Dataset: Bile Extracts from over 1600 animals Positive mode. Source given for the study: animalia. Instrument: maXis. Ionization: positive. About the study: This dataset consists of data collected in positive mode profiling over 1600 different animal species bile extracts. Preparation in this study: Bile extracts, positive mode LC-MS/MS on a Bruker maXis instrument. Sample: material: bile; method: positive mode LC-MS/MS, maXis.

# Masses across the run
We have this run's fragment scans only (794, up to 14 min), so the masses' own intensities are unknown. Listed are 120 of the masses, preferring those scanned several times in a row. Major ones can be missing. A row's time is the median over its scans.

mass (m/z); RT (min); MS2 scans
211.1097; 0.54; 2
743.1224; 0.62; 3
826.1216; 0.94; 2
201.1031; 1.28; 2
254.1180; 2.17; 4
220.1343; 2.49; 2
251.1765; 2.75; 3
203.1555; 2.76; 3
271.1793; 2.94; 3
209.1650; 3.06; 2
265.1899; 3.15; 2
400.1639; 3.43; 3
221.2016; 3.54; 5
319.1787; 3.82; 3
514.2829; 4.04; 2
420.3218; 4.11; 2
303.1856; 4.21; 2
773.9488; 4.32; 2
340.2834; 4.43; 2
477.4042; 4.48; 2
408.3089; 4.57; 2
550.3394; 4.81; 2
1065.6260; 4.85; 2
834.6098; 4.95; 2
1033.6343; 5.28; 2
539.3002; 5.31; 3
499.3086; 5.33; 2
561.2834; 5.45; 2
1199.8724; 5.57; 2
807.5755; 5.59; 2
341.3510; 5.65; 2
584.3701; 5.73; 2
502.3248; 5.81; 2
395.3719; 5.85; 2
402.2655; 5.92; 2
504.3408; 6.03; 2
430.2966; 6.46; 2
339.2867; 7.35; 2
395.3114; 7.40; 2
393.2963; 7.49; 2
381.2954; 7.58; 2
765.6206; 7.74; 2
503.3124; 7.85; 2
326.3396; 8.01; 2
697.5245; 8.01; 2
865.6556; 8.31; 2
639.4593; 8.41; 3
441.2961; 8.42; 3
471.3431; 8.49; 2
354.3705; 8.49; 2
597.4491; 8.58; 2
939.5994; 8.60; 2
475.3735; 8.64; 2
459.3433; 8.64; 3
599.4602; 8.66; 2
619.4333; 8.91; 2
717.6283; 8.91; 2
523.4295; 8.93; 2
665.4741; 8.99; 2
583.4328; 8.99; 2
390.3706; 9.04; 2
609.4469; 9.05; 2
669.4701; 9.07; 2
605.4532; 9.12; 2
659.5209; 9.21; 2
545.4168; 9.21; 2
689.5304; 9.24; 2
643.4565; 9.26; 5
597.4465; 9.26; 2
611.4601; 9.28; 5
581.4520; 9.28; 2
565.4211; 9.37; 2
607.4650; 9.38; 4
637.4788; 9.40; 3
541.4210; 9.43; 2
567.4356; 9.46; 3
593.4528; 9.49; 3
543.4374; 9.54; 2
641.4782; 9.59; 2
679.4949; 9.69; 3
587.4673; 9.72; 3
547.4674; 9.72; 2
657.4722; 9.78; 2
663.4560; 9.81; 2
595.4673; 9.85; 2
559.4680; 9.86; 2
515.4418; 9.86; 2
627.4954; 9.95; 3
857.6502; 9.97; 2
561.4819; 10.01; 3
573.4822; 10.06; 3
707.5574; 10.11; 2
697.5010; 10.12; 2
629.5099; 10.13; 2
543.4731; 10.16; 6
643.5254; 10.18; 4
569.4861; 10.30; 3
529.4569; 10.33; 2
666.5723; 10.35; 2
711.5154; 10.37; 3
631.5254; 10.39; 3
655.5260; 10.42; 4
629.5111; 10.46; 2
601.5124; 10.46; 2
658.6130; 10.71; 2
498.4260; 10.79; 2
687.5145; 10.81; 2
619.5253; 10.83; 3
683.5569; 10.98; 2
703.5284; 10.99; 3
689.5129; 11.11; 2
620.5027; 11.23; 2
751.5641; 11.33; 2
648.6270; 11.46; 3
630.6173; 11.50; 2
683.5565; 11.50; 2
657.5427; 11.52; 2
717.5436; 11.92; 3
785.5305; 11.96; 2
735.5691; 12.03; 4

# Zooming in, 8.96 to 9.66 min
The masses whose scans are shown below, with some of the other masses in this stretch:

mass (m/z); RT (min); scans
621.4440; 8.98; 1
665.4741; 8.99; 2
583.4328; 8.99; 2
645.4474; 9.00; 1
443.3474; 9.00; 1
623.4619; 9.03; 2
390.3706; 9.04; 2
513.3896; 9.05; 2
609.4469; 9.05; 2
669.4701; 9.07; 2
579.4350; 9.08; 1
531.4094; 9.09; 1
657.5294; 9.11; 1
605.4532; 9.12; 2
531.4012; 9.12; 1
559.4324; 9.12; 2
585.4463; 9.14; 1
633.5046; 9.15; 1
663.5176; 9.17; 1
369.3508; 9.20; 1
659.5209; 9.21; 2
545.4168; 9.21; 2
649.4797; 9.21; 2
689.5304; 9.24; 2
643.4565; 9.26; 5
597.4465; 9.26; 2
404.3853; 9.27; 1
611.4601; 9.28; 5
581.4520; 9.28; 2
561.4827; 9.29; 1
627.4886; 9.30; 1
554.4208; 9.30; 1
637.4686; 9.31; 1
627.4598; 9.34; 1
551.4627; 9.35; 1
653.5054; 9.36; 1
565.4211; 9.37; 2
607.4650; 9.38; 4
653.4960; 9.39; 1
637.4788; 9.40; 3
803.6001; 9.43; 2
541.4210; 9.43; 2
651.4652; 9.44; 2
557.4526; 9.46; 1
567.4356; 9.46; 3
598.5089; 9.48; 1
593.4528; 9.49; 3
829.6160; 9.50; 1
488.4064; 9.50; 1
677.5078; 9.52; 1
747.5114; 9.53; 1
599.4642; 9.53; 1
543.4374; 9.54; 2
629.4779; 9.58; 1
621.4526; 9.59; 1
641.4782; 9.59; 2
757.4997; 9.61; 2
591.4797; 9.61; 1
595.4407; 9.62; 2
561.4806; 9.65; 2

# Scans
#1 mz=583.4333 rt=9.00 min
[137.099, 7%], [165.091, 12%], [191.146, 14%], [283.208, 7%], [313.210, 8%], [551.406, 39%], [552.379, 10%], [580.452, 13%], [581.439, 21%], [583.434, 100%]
Neutral losses: CH4O to 551.406.

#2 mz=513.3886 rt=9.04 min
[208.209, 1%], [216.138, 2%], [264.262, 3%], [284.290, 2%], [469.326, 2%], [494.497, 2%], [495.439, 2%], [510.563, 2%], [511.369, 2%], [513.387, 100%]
Tentative composition C28H53N2O6+. This scan alone may not settle the call.

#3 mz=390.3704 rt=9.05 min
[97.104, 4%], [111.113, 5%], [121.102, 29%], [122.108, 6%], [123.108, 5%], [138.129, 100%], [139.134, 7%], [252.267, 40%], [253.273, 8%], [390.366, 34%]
Candidate ion formulas, none certain: C26H48NO+ 0.70. The first would be C26H47NO as [M+H]+. Assuming C26H48NO+: assigned product ions: 252.267 C17H34N+, 138.129 C9H16N+, 121.102 C9H13+.

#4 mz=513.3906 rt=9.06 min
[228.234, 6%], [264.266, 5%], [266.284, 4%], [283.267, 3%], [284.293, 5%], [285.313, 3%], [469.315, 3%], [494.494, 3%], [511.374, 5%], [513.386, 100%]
Tentative composition C28H53N2O6+. This scan alone may not settle the call.

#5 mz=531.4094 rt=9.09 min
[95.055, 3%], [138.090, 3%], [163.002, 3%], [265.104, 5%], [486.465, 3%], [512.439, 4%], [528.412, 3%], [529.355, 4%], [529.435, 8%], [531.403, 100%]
Tentative composition C33H55O5+. This scan alone may not settle the call.

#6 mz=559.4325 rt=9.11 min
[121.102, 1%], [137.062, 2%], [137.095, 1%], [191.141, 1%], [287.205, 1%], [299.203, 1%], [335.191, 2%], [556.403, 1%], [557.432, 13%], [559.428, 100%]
Tentative composition C33H60NaO5+. This scan alone may not settle the call.

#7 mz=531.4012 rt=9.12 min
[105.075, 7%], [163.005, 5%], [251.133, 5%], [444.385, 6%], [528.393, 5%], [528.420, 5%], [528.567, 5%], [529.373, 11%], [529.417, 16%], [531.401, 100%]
Tentative composition C33H55O5+. This scan alone may not settle the call.

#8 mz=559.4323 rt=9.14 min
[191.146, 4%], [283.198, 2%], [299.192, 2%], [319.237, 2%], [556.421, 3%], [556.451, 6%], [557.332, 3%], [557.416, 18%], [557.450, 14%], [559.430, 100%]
Tentative composition C33H60NaO5+. This scan alone may not settle the call.

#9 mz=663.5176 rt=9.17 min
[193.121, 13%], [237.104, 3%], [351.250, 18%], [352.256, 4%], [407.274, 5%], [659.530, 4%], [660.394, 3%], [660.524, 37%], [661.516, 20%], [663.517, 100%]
Tentative composition C38H72NaO7+. This scan alone may not settle the call.

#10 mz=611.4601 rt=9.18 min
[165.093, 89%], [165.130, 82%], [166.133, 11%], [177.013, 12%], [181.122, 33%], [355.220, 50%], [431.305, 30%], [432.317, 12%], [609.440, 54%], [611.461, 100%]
Tentative composition C37H64NaO5+. This scan alone may not settle the call.

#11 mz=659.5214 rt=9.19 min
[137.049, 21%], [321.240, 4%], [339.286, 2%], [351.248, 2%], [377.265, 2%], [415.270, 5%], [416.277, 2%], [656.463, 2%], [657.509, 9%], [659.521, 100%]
Composition C39H72NaO6+; not identified further. This scan alone may not settle the call.

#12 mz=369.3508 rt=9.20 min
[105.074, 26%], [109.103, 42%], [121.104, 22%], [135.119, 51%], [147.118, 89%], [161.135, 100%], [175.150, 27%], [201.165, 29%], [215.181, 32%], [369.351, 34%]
Composition C27H45+; not identified further. Much of the strong signal is not assigned to this ion.

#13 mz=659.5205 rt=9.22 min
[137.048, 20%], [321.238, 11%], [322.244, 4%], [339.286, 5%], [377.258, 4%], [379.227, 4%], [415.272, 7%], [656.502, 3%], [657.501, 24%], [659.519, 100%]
Composition C39H72NaO6+; not identified further. This scan alone may not settle the call.

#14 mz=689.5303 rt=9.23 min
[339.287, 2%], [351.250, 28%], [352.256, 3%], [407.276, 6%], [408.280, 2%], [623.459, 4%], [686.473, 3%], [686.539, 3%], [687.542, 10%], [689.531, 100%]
Tentative composition C40H74NaO7+.
Fragment ions:
  689.531 C40H74NaO7+ (precursor)
  351.250 C19H36NaO4+

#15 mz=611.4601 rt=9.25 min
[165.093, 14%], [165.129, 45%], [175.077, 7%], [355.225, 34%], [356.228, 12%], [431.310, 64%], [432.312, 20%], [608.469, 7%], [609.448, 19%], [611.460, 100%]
C37H64NaO5+; most likely C37H64O5 as [M+Na]+. No structure assigned. This scan alone may not settle the call.
Fragment ions:
  611.460 C37H64NaO5+ (precursor)
  431.310 C25H44NaO4+
  355.225 C21H32NaO3+
  175.077 C11H11O2+
  165.129 C11H17O+
  165.093 C10H13O2+

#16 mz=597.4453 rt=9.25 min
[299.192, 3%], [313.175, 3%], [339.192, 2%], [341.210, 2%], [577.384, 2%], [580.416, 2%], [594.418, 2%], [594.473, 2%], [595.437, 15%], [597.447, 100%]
Tentative composition C36H62NaO5+. This ion alone may not settle the call.

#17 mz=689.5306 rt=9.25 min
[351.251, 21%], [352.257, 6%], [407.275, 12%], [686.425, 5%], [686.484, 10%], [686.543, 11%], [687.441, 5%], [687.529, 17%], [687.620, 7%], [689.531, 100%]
Composition C40H74NaO7+; not identified further. This scan alone may not settle the call.

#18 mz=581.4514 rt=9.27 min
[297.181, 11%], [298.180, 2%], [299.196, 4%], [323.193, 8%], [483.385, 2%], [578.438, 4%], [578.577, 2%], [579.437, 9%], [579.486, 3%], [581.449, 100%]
Composition C36H62NaO4+; not identified further. This scan alone may not settle the call.

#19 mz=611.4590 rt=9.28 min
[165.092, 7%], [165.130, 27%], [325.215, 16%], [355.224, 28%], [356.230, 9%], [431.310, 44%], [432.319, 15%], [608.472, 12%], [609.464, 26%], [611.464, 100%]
C37H64NaO5+; most likely C37H64O5 as [M+Na]+. No structure assigned. This scan alone may not settle the call.
Fragment ions:
  611.464 C37H64NaO5+ (precursor)
  431.310 C25H44NaO4+
  355.224 C21H32NaO3+
  165.092 C10H13O2+

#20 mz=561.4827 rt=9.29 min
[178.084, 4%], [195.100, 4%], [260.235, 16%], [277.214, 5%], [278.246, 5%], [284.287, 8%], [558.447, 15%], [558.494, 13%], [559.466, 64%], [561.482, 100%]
Not annotated.

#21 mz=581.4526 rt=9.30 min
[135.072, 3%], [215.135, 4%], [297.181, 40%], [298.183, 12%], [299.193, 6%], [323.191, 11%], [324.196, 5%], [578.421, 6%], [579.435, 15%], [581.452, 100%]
Composition C36H62NaO4+; not identified further. This scan alone may not settle the call.

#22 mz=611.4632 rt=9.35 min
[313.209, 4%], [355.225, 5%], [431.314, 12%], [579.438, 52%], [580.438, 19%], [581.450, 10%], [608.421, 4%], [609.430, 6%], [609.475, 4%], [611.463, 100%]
C37H64NaO5+; most likely C37H64O5 as [M+Na]+. No structure assigned.
Fragment ions:
  611.463 C37H64NaO5+ (precursor)
  581.450 C36H62NaO4+ loss of CH2O
  579.438 C36H60NaO4+ loss of CH4O
  355.225 C21H32NaO3+

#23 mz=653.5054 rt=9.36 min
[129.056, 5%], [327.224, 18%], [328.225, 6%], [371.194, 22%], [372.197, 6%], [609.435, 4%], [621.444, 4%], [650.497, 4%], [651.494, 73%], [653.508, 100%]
Tentative composition C40H70NaO5+. This ion alone may not settle the call.

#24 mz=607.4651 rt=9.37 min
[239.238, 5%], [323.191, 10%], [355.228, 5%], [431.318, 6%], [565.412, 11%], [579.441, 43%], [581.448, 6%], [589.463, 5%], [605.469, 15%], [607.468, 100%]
Neutral losses: C2H4 to 579.441.

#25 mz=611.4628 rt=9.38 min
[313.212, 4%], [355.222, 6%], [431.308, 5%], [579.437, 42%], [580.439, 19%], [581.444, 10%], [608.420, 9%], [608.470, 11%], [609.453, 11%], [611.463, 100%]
C37H64NaO5+; most likely C37H64O5 as [M+Na]+. No structure assigned.

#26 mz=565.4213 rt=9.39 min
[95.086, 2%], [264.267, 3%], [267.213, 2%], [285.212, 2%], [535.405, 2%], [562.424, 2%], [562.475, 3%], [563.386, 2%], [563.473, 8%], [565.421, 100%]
Fragments with one fitting formula: 95.086 C7H11+.

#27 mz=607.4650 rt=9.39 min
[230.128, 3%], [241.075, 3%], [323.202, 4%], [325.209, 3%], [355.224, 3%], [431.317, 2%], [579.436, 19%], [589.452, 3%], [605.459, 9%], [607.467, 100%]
Candidate ion formulas, none certain: C35H63N2O6+ 0.81. The first would be C35H62N2O6 as [M+H]+. Assuming C35H63N2O6+: assigned product ions: 579.436 C33H59N2O6+, 355.224 C18H31N2O5+, 323.202 C22H27O2+. Neutral losses: C2H4 to 579.436.

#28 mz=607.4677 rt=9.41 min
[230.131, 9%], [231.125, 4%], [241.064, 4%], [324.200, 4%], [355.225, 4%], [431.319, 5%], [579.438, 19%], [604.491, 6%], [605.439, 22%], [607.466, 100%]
Tentative composition C38H64NaO4+. This scan alone may not settle the call.

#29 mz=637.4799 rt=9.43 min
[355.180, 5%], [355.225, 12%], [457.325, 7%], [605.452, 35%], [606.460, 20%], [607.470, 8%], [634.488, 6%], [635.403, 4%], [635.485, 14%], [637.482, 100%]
Neutral losses: CH2O to 607.470, CH4O to 605.452.

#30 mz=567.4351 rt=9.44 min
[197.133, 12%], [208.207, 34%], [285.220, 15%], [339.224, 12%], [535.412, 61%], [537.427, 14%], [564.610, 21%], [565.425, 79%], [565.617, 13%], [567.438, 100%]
Neutral losses: CH2O to 537.427, CH4O to 535.412.

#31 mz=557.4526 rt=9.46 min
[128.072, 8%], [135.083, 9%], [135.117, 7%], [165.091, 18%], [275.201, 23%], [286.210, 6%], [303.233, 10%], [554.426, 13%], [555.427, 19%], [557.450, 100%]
Fragments with one fitting formula: 135.117 C10H15+.

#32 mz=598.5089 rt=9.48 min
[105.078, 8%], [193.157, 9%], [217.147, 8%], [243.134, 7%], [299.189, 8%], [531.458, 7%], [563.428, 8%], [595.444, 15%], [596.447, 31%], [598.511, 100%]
Unknown.

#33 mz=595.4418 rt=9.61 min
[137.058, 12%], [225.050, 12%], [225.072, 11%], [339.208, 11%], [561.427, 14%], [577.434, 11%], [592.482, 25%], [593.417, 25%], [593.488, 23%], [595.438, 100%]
Neutral losses: H2O to 577.434.

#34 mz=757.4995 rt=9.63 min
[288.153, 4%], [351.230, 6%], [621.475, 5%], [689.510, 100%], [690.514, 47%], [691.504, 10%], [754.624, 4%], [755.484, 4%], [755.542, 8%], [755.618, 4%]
Candidate ion formulas, none certain: C41H74O10P+ 0.21.

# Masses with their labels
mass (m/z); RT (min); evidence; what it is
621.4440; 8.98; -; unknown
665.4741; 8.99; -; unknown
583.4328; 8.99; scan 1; unknown
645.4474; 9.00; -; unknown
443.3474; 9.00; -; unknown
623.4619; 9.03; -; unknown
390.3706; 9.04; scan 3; unknown
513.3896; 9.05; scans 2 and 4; tentatively C28H53N2O6+
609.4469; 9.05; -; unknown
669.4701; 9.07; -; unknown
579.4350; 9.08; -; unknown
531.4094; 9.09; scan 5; tentatively C33H55O5+
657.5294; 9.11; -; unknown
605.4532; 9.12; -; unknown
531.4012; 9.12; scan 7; tentatively C33H55O5+
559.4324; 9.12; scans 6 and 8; tentatively C33H60NaO5+
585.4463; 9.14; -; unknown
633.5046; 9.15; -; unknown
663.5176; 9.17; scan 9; tentatively C38H72NaO7+
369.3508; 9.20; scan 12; probably C27H45+ (the spectrum may be mixed)
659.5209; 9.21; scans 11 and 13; probably C39H72NaO6+
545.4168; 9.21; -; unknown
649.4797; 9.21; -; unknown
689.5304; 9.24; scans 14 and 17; tentatively C40H74NaO7+
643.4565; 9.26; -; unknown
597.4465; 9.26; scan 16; tentatively C36H62NaO5+
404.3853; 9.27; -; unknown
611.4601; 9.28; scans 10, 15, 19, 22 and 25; probably C37H64O5 [M+Na]+
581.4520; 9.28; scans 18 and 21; probably C36H62NaO4+
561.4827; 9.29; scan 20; unknown
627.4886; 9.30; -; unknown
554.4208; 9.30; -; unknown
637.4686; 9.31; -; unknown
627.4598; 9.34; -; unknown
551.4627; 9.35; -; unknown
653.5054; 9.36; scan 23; tentatively C40H70NaO5+
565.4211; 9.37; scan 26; unknown
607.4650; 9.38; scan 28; tentatively C38H64NaO4+
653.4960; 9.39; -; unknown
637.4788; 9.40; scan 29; unknown
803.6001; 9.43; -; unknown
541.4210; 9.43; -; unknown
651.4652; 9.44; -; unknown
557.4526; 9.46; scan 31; unknown
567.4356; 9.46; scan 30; unknown
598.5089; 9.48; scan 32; unknown
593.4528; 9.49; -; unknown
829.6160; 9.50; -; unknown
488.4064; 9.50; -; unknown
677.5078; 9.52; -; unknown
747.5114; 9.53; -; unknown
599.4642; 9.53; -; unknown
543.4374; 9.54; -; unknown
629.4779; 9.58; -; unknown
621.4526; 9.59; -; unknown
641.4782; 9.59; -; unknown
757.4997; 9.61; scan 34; unknown
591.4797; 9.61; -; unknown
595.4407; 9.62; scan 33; unknown
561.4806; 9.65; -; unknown